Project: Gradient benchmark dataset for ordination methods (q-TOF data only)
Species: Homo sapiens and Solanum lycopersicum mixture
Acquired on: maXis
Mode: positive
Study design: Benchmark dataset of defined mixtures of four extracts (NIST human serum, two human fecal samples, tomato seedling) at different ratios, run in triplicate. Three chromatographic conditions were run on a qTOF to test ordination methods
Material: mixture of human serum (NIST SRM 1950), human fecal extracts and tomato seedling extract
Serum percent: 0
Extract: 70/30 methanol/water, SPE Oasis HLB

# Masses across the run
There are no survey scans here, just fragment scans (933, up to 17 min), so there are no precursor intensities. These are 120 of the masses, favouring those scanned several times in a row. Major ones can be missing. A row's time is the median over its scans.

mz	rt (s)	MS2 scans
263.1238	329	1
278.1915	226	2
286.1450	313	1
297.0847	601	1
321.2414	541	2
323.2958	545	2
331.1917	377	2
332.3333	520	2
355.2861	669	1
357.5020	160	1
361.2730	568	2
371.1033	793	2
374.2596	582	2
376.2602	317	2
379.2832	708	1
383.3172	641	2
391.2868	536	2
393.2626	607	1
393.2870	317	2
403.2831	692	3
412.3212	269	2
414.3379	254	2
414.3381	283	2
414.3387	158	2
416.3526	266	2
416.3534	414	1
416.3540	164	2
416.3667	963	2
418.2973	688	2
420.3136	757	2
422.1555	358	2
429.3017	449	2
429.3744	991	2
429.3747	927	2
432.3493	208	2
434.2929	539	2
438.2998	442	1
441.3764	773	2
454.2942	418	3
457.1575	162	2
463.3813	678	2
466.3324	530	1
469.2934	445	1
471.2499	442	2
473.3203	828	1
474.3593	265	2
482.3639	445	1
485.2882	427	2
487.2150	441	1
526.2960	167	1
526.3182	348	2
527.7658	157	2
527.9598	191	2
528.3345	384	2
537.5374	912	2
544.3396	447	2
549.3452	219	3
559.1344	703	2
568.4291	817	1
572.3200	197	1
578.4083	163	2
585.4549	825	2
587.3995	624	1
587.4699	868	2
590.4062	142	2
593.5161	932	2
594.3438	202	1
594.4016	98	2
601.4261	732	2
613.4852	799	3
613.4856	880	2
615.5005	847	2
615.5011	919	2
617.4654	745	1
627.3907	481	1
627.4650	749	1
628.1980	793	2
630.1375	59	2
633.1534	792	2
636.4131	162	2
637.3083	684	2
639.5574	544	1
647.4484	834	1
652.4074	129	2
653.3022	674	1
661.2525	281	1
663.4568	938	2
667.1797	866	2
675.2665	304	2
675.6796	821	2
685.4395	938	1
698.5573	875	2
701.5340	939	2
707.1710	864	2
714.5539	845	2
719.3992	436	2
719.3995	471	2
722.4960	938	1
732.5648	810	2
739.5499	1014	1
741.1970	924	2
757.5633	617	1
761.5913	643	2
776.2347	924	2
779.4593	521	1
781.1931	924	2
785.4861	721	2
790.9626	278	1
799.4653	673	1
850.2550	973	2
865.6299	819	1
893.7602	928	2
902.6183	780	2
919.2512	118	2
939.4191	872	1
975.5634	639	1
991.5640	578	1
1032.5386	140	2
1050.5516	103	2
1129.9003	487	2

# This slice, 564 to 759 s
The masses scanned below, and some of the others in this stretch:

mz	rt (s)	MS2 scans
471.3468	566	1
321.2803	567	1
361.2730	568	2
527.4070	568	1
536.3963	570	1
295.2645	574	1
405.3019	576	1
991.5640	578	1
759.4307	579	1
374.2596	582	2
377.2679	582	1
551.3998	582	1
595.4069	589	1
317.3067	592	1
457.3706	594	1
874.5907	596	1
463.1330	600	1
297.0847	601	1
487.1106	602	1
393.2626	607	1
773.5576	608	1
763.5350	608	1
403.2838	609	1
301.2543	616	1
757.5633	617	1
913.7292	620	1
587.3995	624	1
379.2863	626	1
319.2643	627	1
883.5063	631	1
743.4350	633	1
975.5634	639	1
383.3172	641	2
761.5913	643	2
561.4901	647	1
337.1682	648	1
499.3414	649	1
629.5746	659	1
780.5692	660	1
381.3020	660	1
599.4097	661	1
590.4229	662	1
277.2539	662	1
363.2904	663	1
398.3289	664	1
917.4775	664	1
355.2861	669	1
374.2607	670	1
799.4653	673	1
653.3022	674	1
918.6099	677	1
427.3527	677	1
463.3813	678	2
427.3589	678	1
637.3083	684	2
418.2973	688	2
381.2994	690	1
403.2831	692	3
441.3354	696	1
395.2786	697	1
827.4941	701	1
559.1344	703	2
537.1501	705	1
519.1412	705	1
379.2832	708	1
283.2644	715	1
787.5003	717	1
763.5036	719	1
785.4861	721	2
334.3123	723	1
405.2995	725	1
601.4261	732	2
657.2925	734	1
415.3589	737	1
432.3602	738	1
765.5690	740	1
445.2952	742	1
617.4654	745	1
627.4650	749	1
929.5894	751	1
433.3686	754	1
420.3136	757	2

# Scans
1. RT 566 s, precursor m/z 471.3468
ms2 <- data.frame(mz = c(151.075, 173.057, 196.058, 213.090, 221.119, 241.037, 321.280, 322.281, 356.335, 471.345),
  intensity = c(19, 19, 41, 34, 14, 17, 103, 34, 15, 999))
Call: Best ion formula, uncertain: C28H48NaO4+.

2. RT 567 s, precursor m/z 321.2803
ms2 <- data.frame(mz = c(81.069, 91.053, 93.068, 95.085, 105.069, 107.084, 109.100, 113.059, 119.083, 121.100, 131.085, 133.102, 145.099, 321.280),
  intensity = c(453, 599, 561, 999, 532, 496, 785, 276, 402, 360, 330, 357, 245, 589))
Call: Ion C21H37O2+, likely [M+H]+ of C21H36O2; structure open.
Peak formulas, by exact mass: m/z 321.280 C21H37O2+ (precursor); m/z 133.102 C10H13+; m/z 131.085 C10H11+; m/z 121.100 C9H13+; m/z 113.059 C6H9O2+; m/z 109.100 C8H13+; m/z 105.069 C8H9+; m/z 95.085 C7H11+; m/z 91.053 C7H7+; m/z 81.069 C6H9+
Ranked candidates for C21H36O2 [M+H]+: pregnanediol, CC(O)C1CCC2C3CCC4CC(O)CCC4(C)C3CCC12C 12%; bolasterone m, CC1CC2CC(O)CCC2(C)C2CCC3(C)C(CCC3(C)O)C12 6%; CC12CCCC(CO)C1CCC1C2CCC2(C)C1CCC2(C)O 4%; none of these 78%

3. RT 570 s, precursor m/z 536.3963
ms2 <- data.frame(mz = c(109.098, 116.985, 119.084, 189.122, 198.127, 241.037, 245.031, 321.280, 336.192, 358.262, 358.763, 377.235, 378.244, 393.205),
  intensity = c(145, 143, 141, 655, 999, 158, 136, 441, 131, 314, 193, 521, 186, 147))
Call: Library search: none. No formula scored well.

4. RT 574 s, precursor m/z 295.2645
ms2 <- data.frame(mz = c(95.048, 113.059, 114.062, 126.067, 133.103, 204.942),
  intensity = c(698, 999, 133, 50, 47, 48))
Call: Ion C19H35O2+, likely [M+H]+ of C19H34O2; structure open.
Peak formulas, by exact mass: m/z 113.059 C6H9O2+; m/z 95.048 C6H7O+
Ranked candidates for C19H34O2 [M+H]+: tridecyl (2E,4E)-hexa-2,4-dienoate, CC=CC=CC(=O)OCCCCCCCCCCCCC 18%; none of these 82%

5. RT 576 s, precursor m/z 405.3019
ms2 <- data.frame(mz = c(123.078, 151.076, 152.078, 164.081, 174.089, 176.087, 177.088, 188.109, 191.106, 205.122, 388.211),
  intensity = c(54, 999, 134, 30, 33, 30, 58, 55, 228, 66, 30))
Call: Best ion formula, uncertain: C25H41O4+. This ion alone may not settle the call.
Peak formulas, by exact mass: m/z 205.122 C13H17O2+; m/z 191.106 C12H15O2+; m/z 151.076 C9H11O2+

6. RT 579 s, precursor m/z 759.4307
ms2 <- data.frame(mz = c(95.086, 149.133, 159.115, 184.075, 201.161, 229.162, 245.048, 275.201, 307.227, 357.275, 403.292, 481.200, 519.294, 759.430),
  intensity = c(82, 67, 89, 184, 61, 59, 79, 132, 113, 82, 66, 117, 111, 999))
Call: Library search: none. No formula scored well. By mass alone: 149.133 C11H17+.

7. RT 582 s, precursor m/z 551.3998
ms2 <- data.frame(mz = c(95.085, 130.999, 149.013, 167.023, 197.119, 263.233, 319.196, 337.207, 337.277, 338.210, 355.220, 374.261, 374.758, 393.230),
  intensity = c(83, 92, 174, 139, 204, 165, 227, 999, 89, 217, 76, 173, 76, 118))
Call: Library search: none. No formula scored well. By mass alone: 95.085 C7H11+.

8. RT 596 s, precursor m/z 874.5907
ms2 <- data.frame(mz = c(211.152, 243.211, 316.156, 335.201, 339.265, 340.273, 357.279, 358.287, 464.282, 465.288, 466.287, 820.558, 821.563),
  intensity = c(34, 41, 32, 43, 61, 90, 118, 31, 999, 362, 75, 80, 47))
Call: Ion C50H84NO9S+, likely [M+H]+ of C50H83NO9S; structure open. Class: Steroids and steroid derivatives.
Peak formulas, by exact mass: m/z 339.265 C24H35O+; m/z 243.211 C18H27+
Ranked candidates for C50H83NO9S [M+H]+: CC(CCC(=O)OC1CCC2(C)C(CCC3C2CC(O)C2(C)C(C(C)CCC(=O)NCCS(=O)(=O)O)CCC32)C1)C1CCC2C3C(O)CC4CC(O)CCC4(C)C3CCC12C 21%; CC(CCC(=O)OC1CCC2(C)C(C1)CC(O)C1C2CCC2(C)C(C(C)CCC(=O)NCCS(=O)(=O)O)CCC12)C1CCC2C3C(O)CC4CC(O)CCC4(C)C3CCC12C 15%; CC(CCC(=O)OC1CCC2(C)C(CCC3C2CC(O)C2(C)C(C(C)CCC(=O)NCCS(=O)(=O)O)CCC32)C1)C1CCC2C3CCC4CC(O)CCC4(C)C3CC(O)C12C (in silico) 4%; CC(CCC(=O)OC1CC2CC(O)CCC2(C)C2CCC3(C)C(C(C)CCC(=O)NCCS(=O)(=O)O)CCC3C12)C1CCC2C3C(O)CC4CC(O)CCC4(C)C3CCC12C 3%; none of these 57%

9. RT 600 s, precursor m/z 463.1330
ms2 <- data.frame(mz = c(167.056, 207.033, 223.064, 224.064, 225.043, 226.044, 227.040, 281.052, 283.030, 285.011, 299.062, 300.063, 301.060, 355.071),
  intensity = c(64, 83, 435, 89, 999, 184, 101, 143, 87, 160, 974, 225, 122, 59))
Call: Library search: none. No formula scored well.

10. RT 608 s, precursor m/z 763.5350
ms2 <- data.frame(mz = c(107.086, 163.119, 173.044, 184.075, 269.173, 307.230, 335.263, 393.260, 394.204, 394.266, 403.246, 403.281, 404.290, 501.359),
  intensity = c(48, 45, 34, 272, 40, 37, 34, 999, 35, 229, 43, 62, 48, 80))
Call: Best ion formula, uncertain: C42H76NaO10+.
Peak formulas, by exact mass: m/z 107.086 C8H11+

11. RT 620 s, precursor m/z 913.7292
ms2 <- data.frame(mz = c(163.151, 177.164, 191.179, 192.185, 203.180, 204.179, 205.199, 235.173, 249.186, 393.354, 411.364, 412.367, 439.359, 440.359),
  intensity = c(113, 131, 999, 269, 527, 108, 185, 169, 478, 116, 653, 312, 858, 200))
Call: Best ion formula, uncertain: C60H97O6+. This ion alone may not settle the call.

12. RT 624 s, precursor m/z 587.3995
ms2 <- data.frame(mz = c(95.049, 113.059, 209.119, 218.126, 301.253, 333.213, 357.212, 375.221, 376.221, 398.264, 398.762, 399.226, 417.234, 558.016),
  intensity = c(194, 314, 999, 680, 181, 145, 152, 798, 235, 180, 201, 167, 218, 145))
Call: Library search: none. No formula scored well. By mass alone: 95.049 C6H7O+.

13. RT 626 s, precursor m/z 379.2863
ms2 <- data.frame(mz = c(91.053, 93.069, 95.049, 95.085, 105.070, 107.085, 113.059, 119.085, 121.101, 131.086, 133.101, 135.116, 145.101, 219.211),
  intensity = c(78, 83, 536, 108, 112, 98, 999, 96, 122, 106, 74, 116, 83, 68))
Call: Ion C23H39O4+, likely [M+H]+ of C23H38O4; structure open.
Peak formulas, by exact mass: m/z 145.101 C11H13+; m/z 135.116 C10H15+; m/z 133.101 C10H13+; m/z 131.086 C10H11+; m/z 121.101 C9H13+; m/z 119.085 C9H11+; m/z 113.059 C6H9O2+; m/z 107.085 C8H11+; m/z 105.070 C8H9+; m/z 95.085 C7H11+; m/z 95.049 C6H7O+; m/z 93.069 C7H9+; m/z 91.053 C7H7+
Ranked candidates for C23H38O4 [M+H]+: Persenone A, CCCCCC=CCC=CCCCCCC=CC(=O)CC(O)COC(C)=O 49%; none of these 51%

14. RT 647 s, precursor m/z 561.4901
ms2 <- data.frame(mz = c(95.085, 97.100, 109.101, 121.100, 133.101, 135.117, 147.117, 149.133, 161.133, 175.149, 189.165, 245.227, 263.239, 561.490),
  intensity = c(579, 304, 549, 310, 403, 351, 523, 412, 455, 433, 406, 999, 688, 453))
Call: The ion is C36H65O4+. Class: Fatty Acyls.
Peak formulas, by exact mass: m/z 561.490 C36H65O4+ (precursor); m/z 161.133 C12H17+; m/z 149.133 C11H17+; m/z 147.117 C11H15+; m/z 135.117 C10H15+; m/z 133.101 C10H13+; m/z 121.100 C9H13+; m/z 109.101 C8H13+; m/z 97.100 C7H13+; m/z 95.085 C7H11+

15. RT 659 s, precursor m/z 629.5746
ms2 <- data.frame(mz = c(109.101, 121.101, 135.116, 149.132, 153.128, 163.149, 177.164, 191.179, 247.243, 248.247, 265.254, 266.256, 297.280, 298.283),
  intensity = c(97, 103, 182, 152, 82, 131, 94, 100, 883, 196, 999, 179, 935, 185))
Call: Best ion formula, uncertain: C38H77O6+. This ion alone may not settle the call.

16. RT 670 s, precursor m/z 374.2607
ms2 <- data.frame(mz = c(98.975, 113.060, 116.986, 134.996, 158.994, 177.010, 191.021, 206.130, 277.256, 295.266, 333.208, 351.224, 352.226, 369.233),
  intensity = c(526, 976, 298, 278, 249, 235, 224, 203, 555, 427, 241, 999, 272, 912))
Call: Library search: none. No formula scored well. By mass alone: 113.060 C6H9O2+.

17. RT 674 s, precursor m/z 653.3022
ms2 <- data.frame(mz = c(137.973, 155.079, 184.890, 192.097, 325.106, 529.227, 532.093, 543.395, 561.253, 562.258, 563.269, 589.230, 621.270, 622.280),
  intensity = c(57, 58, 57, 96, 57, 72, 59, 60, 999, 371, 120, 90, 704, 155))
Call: Ion C37H41N4O7+, likely [M+H]+ of C37H40N4O7; structure open. Class: Tetrapyrroles and derivatives.
Peak formulas, by exact mass: m/z 622.280 C36H38N4O6+•; m/z 621.270 C36H37N4O6+ (CH4O lost); m/z 589.230 C36H33N2O6+; m/z 192.097 C6H14N3O4+
Ranked candidates for C37H40N4O7 [M+H]+: C=Cc1c2[nH]c(c1C)C=C1N=C(C(=C(O)C(=O)OC)C3=NC(=CC4=NC(=C2)C(C)=C4CC)C(C)=C3C(=O)OC)C(CCC(=O)OC)C1C 14%; C=Cc1c(C)c2cc3nc(c4c5nc(cc6[nH]c(cc1[nH]2)c(C)c6CC)C(C)=C5C(=O)OC4(OC)C(=O)OC)C(CCC(=O)OC)C3C 9%; C=CC1=C(C)C2=NC1=Cc1[nH]c(c(CC)c1C)C=C1N=C(C(C(=O)OC)=C1C)C(C(=O)OC)=C1N=C(C2=CO)C(C)C1CCC(=O)OC 8%; none of these 69%

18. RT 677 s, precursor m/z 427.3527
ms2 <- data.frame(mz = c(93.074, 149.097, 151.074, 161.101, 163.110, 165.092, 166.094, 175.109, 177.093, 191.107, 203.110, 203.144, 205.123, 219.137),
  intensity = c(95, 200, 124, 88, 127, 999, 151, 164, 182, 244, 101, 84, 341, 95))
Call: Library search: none. No formula scored well.

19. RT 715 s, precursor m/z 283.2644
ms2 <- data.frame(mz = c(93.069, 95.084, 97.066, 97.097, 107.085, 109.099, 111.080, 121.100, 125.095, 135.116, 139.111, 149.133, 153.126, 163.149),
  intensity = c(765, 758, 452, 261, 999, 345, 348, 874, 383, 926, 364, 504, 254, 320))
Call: Ion C18H35O2+, likely [M+H]+ of C18H34O2; structure open. Class: Fatty Acyls.
Peak formulas, by exact mass: m/z 153.126 C10H17O+; m/z 149.133 C11H17+; m/z 139.111 C9H15O+; m/z 135.116 C10H15+; m/z 125.095 C8H13O+; m/z 121.100 C9H13+; m/z 111.080 C7H11O+; m/z 107.085 C8H11+; m/z 93.069 C7H9+

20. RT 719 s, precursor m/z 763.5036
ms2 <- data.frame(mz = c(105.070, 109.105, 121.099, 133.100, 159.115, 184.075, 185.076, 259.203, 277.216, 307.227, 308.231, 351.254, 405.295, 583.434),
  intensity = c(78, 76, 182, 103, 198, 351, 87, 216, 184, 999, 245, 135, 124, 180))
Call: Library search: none. No formula scored well. Precursor loses C6H12O6 to 583.434. By mass alone: 133.100 C10H13+, 105.070 C8H9+.

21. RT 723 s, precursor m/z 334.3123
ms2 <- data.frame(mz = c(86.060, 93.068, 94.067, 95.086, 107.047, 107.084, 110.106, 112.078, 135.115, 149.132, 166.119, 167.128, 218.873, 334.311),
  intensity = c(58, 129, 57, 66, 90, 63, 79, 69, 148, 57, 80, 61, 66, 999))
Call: Best ion formula, uncertain: C22H40NO+.

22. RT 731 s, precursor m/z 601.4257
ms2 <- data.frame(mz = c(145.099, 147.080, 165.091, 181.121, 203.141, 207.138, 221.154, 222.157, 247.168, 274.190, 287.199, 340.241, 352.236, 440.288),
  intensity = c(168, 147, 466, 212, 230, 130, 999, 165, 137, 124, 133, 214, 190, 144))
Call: Best ion formula, uncertain: C40H57O4+.
Peak formulas, by exact mass: m/z 440.288 C28H40O4+•; m/z 287.199 C19H27O2+; m/z 274.190 C18H26O2+•; m/z 247.168 C16H23O2+; m/z 221.154 C14H21O2+; m/z 207.138 C13H19O2+; m/z 203.141 C14H19O+; m/z 181.121 C11H17O2+; m/z 165.091 C10H13O2+; m/z 147.080 C10H11O+

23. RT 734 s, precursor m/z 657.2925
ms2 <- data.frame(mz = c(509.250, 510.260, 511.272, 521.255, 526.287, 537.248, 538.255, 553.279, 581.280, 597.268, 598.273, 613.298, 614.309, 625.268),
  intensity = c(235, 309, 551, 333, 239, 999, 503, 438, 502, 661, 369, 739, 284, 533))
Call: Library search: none. No formula scored well. Precursor loses CO2 to 613.298, C2H4O2 to 597.268.

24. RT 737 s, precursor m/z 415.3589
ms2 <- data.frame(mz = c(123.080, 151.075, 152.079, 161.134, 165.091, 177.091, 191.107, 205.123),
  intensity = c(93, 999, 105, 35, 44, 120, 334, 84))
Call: Ion C28H47O2+, likely [M+H]+ of C28H46O2; structure open.
Peak formulas, by exact mass: m/z 177.091 C11H13O2+; m/z 165.091 C10H13O2+; m/z 151.075 C9H11O2+; m/z 123.080 C8H11O+
Ranked candidates for C28H46O2 [M+H]+: CC(C)=CCCC(C)CCCC(C)CCCC1(C)CCc2cc(O)c(C)c(C)c2O1 25%; CC(C)=CCCC(C)CCCC(C)CCCC1(C)CCc2c(C)c(O)cc(C)c2O1 13%; none of these 62%

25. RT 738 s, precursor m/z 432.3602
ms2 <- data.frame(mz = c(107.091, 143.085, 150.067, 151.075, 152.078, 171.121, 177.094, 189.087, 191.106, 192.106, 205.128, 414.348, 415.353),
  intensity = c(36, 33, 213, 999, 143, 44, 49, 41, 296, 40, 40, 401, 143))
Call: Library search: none. Candidate ion formulas, none certain: C26H46N3O2+ 0.84; C24H51NO3P+ 0.13. The first would be C26H45N3O2 as [M+H]+. If C26H46N3O2+: assigned product ions: 414.348 C26H44N3O+, 191.106 C12H15O2+, 151.075 C9H11O2+. Precursor loses H2O to 414.348.

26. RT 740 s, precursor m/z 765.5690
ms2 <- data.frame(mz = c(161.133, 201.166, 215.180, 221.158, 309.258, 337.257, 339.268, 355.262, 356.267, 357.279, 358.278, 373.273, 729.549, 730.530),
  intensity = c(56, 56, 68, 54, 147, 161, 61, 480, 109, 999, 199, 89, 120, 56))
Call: Best ion formula, uncertain: C48H77O7+.
Peak formulas, by exact mass: m/z 373.273 C24H37O3+; m/z 357.279 C24H37O2+; m/z 355.262 C24H35O2+; m/z 339.268 C24H35O+; m/z 337.257 C17H37O6+; m/z 309.258 C23H33+; m/z 215.180 C16H23+; m/z 161.133 C12H17+
Ranked candidates for C48H76O7 [M+H]+: CC(CCC(=O)OC1CCC2(C)C(CCC3C2CC(O)C2(C)C(C(C)CCC(=O)O)CCC32)C1)C1CCC2C3CCC4CC(O)CCC4(C)C3CC(=O)C12C 14%; none of these 86%

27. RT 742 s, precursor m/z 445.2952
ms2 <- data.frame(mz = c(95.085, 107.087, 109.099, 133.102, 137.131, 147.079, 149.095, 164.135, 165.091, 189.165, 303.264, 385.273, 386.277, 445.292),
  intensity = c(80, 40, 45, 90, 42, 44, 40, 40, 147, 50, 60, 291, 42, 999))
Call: Best ion formula, uncertain: C25H42NaO5+. A better scan would help confirm this.
Peak formulas, by exact mass: m/z 445.292 C25H42NaO5+ (precursor); m/z 385.273 C25H37O3+; m/z 303.264 C19H36NaO+; m/z 165.091 C10H13O2+; m/z 149.095 C10H13O+; m/z 147.079 C10H11O+; m/z 137.131 C10H17+; m/z 95.085 C7H11+

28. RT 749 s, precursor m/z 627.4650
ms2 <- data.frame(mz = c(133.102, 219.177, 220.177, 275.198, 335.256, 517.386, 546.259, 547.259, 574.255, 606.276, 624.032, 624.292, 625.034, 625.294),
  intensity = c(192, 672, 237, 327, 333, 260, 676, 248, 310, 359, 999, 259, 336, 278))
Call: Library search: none. No formula scored well. By mass alone: 133.102 C10H13+.

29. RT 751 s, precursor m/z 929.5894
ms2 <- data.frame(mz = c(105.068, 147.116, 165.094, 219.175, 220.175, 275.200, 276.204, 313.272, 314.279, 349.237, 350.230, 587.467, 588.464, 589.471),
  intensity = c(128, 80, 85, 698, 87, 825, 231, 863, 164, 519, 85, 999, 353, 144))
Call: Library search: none. No formula scored well. By mass alone: 147.116 C11H15+.

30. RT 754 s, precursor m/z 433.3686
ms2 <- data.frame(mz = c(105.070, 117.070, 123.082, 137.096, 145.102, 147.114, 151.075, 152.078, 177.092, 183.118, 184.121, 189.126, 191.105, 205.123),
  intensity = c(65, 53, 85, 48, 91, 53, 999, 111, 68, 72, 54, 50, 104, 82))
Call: Best ion formula, uncertain: C28H49O3+. Class: Prenol lipids.
Peak formulas, by exact mass: m/z 189.126 C13H17O+; m/z 151.075 C9H11O2+; m/z 137.096 C9H13O+; m/z 117.070 C9H9+; m/z 105.070 C8H9+

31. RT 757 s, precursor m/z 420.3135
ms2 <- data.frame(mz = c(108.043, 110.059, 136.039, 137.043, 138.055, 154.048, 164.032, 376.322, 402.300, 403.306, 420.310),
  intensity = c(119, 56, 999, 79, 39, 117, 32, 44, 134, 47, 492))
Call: [M+H]+ of C25H41NO4; probably 2-hydroxy-5-(octadecanoylamino)benzoic acid, CCCCCCCCCCCCCCCCCC(=O)Nc1ccc(O)c(C(=O)O)c1 or a near isomer. Class: Benzene and substituted derivatives.
Peak formulas, by exact mass: m/z 420.310 C25H42NO4+ (precursor); m/z 402.300 C25H40NO3+ (H2O lost); m/z 376.322 C24H42NO2+ (CO2 lost); m/z 136.039 C7H6NO2+

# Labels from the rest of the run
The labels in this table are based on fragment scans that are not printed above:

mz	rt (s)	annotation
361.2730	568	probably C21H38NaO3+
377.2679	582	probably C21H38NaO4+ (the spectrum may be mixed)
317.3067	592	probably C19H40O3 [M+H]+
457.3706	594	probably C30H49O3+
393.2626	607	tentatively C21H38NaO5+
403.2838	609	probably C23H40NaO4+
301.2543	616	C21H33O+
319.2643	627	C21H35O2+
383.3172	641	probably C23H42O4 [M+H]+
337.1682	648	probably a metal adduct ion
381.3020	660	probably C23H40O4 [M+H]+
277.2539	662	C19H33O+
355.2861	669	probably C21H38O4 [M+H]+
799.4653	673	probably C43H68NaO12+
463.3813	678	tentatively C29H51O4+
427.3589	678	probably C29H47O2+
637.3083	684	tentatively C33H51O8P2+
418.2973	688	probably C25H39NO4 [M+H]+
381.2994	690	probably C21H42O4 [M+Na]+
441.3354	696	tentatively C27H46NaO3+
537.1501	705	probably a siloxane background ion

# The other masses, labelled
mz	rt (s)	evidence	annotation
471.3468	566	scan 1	tentatively C28H48NaO4+
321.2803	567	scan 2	probably C21H36O2 [M+H]+
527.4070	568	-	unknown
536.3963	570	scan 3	unknown
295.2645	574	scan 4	probably C19H34O2 [M+H]+
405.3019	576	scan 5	tentatively C25H41O4+
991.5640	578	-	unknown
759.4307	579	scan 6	unknown
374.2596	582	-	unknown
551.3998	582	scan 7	unknown
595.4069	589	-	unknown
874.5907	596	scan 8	probably C50H83NO9S [M+H]+
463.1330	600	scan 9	unknown
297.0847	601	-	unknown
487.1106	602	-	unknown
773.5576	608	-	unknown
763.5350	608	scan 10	tentatively C42H76NaO10+
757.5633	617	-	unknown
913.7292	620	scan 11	tentatively C60H97O6+
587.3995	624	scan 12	unknown
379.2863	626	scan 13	probably C23H38O4 [M+H]+
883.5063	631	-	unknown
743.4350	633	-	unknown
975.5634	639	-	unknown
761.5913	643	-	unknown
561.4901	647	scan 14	C36H65O4+
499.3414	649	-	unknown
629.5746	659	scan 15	tentatively C38H77O6+
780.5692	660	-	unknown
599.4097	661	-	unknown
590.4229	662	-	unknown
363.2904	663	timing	probably [M+H-H2O]+ of the molecule that gives 381.3020 (C23H40O4)
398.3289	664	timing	probably [M+NH4]+ of the molecule that gives 381.3020 (C23H40O4)
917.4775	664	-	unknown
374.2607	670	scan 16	unknown
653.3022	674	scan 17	probably C37H40N4O7 [M+H]+
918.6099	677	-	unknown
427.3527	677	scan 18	unknown
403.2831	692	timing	probably [M+2Na-H]+ of the molecule that gives 381.2994 (C21H42O4)
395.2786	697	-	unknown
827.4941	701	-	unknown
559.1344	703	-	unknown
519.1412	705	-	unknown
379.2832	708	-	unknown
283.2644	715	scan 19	probably C18H34O2 [M+H]+
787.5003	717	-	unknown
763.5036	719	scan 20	unknown
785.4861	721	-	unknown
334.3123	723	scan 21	tentatively C22H40NO+
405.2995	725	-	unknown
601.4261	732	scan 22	tentatively C40H57O4+
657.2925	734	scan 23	unknown
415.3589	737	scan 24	probably C28H46O2 [M+H]+
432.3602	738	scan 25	unknown
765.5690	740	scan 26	tentatively C48H77O7+
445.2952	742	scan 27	tentatively C25H42NaO5+
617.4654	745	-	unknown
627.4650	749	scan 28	unknown
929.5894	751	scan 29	unknown
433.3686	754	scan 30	tentatively C28H49O3+
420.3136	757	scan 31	likely 2-hydroxy-5-(octadecanoylamino)benzoic acid or an isomer, C25H41NO4 [M+H]+

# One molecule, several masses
- At 660 s, 3 masses probably come from one molecule, C23H40O4: 381.3020 [M+H]+, 398.3289 [M+NH4]+ and 363.2904 [M+H-H2O]+.
- At 690 s, 2 masses probably come from one molecule, C21H42O4: 381.2994 [M+Na]+ and 403.2831 [M+2Na-H]+.